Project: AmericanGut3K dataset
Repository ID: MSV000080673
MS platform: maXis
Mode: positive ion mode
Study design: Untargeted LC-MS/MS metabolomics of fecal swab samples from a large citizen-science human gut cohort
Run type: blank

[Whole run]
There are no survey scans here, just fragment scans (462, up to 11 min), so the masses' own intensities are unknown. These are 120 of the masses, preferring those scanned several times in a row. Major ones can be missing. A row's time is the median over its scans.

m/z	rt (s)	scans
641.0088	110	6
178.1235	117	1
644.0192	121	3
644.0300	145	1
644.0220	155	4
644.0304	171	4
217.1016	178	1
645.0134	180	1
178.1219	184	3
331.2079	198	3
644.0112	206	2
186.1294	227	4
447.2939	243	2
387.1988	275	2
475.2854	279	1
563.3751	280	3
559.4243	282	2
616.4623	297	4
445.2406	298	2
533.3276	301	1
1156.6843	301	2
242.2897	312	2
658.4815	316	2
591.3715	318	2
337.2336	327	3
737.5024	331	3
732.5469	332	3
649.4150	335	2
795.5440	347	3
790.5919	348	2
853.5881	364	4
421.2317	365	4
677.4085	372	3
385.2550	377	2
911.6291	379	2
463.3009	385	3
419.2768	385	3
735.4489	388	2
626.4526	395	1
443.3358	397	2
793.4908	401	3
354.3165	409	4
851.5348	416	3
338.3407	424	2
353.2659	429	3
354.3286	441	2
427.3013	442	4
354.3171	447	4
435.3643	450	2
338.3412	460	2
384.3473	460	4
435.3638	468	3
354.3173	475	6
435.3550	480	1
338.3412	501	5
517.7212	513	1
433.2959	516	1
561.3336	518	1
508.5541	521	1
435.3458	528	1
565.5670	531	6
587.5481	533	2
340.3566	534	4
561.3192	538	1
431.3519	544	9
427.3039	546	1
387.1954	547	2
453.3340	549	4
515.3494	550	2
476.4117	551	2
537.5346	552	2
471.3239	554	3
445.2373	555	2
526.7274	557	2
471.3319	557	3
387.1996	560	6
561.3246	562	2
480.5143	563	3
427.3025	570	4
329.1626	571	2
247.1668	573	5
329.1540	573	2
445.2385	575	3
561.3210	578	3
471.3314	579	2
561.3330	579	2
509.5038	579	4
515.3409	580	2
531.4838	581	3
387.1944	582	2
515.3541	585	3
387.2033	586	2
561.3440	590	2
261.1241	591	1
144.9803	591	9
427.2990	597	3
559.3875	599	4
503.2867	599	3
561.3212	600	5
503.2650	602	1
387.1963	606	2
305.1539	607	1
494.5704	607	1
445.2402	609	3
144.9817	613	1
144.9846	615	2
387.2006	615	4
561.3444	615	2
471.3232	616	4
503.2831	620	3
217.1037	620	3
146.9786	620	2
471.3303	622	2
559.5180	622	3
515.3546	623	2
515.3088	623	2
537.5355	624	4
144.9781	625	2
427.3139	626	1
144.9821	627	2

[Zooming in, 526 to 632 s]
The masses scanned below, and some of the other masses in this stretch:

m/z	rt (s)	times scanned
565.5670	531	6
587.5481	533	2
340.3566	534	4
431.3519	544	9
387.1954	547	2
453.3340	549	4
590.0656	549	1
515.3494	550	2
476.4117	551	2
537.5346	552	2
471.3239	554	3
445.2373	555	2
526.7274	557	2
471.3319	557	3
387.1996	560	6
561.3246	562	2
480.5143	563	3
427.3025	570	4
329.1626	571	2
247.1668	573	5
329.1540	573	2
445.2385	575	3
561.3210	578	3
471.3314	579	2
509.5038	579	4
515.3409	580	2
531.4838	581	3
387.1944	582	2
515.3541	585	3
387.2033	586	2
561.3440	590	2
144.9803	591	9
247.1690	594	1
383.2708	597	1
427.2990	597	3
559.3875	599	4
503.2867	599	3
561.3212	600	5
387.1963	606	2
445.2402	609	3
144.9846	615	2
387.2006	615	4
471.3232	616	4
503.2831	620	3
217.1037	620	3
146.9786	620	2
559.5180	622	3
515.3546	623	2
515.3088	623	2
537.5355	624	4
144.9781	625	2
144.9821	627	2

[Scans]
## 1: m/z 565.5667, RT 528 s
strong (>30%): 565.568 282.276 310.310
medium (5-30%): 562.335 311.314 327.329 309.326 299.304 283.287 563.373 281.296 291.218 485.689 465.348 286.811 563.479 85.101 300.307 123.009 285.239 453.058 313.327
Best ion formula, uncertain: C36H73N2O2+.

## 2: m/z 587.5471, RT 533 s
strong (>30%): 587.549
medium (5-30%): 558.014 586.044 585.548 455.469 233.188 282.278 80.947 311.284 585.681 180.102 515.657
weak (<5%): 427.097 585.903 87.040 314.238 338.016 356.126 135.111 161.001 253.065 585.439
Ion formula C36H72N2NaO2+; adduct and structure open. Another ion of the same compound would help confirm this.

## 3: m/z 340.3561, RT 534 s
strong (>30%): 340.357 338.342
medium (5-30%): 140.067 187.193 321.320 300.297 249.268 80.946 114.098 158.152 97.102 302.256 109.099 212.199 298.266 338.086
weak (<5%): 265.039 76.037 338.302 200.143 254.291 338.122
Ion formula C22H46NO+; adduct and structure open. This scan alone may not settle the call.

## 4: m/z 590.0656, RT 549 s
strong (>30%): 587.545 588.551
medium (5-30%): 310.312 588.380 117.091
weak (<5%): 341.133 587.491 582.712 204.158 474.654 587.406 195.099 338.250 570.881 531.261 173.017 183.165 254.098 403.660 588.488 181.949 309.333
Likely inorganic or metal-containing ion.

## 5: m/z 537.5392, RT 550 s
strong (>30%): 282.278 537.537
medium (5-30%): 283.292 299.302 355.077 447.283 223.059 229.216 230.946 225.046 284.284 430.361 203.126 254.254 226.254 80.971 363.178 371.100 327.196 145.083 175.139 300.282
[M+H]+ of C34H68N2O2; a weak lead is N-[2-(hexadecanoylamino)ethyl]hexadecanamide, CCCCCCCCCCCCCCCC(=O)NCCNC(=O)CCCCCCCCCCCCCCC or something close to it. This scan alone may not settle the call.
Peaks:
- 537.537 = precursor
- 282.278 = C18H36NO+
- 229.216 = C14H29O2+

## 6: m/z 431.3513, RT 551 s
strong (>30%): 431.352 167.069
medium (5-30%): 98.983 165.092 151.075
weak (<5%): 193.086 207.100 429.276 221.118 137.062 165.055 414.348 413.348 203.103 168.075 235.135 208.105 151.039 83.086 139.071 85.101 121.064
Ion formula C28H47O3+; adduct and structure open. Likely class: Prenol lipids. This scan alone may not settle the call.
Peaks:
- 431.352 = precursor
- 221.118 = C13H17O3+
- 207.100 = C12H15O3+
- 193.086 = C11H13O3+
- 167.069 = C9H11O3+
- 165.055 = C9H9O3+
- 151.075 = C9H11O2+
- 151.039 = C8H7O3+
- 121.064 = C8H9O+
- 85.101 = C6H13+
- 83.086 = C6H11+

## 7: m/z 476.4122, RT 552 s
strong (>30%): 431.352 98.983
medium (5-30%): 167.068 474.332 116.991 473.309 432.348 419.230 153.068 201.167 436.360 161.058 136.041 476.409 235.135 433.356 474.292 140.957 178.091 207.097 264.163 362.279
Best ion formula, uncertain: C30H54NO3+. This scan alone may not settle the call. Much of the strong signal is not assigned to this ion.

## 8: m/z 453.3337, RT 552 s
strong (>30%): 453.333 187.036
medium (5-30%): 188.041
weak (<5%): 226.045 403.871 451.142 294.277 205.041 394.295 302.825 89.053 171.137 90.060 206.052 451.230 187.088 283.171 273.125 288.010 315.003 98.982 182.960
Best ion formula, uncertain: C30H45O3+. This scan alone may not settle the call.

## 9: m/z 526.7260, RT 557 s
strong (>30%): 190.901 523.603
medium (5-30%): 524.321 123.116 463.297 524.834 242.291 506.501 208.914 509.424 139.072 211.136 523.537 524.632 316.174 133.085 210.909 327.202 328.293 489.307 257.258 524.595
Likely inorganic or metal-containing ion. This scan alone may not settle the call.

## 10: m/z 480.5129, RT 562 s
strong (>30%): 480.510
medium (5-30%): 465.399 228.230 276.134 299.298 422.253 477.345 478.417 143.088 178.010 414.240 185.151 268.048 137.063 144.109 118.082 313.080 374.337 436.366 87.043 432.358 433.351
Best ion formula, uncertain: C32H66NO+. This scan alone may not settle the call.

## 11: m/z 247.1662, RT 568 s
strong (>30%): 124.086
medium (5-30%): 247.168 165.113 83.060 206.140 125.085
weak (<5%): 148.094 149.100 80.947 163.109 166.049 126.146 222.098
Best ion formula, uncertain: C12H19N6+.
Peaks:
- 247.168 = precursor
- 206.140 = C10H16N5+ (loss of C2H3N)
- 165.113 = C8H13N4+ (loss of C4H6N2)
- 124.086 = C6H10N3+
- 83.060 = C4H7N2+

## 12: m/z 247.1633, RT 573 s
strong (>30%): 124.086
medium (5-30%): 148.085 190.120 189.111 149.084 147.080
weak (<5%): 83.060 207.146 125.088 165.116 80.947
Best ion formula, uncertain: C11H23N2O4+. This scan alone may not settle the call. Much of the strong signal is not assigned to this ion.

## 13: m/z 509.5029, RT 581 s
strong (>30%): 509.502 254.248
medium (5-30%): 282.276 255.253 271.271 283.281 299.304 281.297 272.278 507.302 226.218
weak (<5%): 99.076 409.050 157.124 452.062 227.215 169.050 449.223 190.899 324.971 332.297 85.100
Best ion formula, uncertain: C32H65N2O2+. This scan alone may not settle the call.

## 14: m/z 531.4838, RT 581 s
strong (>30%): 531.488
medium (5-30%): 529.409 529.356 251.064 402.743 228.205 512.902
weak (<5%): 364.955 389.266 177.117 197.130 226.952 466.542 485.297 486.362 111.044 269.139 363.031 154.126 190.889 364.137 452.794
Best ion formula, uncertain: C32H64N2NaO2+. Another ion of the same compound would help confirm this.

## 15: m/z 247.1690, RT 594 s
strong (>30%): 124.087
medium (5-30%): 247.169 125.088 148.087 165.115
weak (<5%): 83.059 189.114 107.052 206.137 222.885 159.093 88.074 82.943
Ion formula C16H23O2+; adduct and structure open. This scan alone may not settle the call.

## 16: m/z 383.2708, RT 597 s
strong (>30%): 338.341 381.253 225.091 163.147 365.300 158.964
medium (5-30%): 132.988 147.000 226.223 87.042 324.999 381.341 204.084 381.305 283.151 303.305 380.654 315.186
Mass differences fit HPO3 to 303.305. By mass alone: 163.147 C12H19+.

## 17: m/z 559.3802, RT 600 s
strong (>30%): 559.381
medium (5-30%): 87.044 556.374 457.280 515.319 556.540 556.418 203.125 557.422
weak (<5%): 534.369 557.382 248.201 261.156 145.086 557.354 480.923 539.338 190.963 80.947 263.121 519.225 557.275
By mass alone: 145.086 C7H13O3+, 87.044 C4H7O2+.

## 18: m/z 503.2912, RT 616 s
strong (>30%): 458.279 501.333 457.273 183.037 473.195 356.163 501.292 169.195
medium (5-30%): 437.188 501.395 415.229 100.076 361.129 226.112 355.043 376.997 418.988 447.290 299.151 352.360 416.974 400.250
By mass alone: 169.195 C12H25+, 100.076 C5H10NO+.

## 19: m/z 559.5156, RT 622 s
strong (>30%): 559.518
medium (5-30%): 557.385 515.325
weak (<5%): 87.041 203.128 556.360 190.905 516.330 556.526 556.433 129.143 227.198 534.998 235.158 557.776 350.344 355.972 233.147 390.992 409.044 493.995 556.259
Best ion formula, uncertain: C34H68N2NaO2+. Another ion of the same compound would help confirm this.

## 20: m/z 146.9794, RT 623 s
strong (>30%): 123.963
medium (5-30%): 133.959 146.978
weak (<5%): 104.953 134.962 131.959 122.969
Likely inorganic or metal-containing ion.

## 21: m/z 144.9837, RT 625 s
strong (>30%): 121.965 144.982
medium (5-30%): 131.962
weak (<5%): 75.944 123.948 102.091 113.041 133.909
Best ion formula, uncertain: C5H2N2NaS+. Much of the strong signal is not assigned to this ion.

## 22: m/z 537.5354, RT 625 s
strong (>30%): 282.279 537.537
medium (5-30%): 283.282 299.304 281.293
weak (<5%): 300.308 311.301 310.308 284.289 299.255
[M+H]+ of C34H68N2O2; a weak lead is N-[2-(hexadecanoylamino)ethyl]hexadecanamide, CCCCCCCCCCCCCCCC(=O)NCCNC(=O)CCCCCCCCCCCCCCC or something close to it. Likely class: Fatty Acyls.
Peaks:
- 537.537 = precursor
- 299.304 = C18H39N2O+
- 282.279 = C18H36NO+

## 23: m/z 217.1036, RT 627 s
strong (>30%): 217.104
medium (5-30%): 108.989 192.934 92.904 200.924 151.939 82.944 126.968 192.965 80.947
Likely inorganic or metal-containing ion. This scan alone may not settle the call.

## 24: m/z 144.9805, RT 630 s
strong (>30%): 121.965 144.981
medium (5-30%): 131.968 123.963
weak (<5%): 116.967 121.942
Likely inorganic or metal-containing ion.

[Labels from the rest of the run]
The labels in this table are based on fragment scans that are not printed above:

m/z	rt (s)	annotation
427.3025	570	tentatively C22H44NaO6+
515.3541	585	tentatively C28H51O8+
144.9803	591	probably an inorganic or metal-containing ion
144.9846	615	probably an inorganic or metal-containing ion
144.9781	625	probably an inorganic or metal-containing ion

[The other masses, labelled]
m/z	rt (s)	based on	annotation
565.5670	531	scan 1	tentatively C36H73N2O2+
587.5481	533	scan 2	probably C36H72N2NaO2+
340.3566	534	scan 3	probably C22H46NO+
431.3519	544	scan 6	probably C28H47O3+
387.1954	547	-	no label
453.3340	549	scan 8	tentatively C30H45O3+
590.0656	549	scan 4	probably an inorganic or metal-containing ion
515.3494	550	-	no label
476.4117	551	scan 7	tentatively C30H54NO3+ (the spectrum may be mixed)
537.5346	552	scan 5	tentatively N-[2-(hexadecanoylamino)ethyl]hexadecanamide or an isomer, C34H68N2O2 [M+H]+, usually a lab contaminant
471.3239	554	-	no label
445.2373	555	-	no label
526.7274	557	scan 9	probably an inorganic or metal-containing ion
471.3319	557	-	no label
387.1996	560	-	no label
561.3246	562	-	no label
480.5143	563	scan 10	tentatively C32H66NO+
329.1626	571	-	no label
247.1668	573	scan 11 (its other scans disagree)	tentatively C12H19N6+
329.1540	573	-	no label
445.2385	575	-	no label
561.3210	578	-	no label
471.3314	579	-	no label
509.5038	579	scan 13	tentatively C32H65N2O2+
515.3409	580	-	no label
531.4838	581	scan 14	tentatively C32H64N2NaO2+
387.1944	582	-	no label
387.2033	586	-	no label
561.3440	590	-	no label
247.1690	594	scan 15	probably C16H23O2+
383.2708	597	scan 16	no label
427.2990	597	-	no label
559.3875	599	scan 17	no label
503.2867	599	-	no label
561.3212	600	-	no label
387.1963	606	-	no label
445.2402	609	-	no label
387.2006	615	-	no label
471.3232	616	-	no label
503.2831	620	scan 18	no label
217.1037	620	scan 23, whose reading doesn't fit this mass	no label
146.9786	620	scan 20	probably an inorganic or metal-containing ion
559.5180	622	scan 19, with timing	probably [M+Na]+ of the molecule that gives 537.5355 (tentatively N-[2-(hexadecanoylamino)ethyl]hexadecanamide or an isomer), usually a lab contaminant
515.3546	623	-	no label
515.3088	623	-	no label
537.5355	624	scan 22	tentatively N-[2-(hexadecanoylamino)ethyl]hexadecanamide or an isomer, C34H68N2O2 [M+H]+, usually a lab contaminant
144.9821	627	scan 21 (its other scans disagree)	tentatively C5H2N2NaS+ (the spectrum may be mixed)

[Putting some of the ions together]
- At 624 s, 2 masses probably come from one molecule, tentatively N-[2-(hexadecanoylamino)ethyl]hexadecanamide or an isomer (C34H68N2O2), usually a lab contaminant: 537.5355 [M+H]+ and 559.5180 [M+Na]+.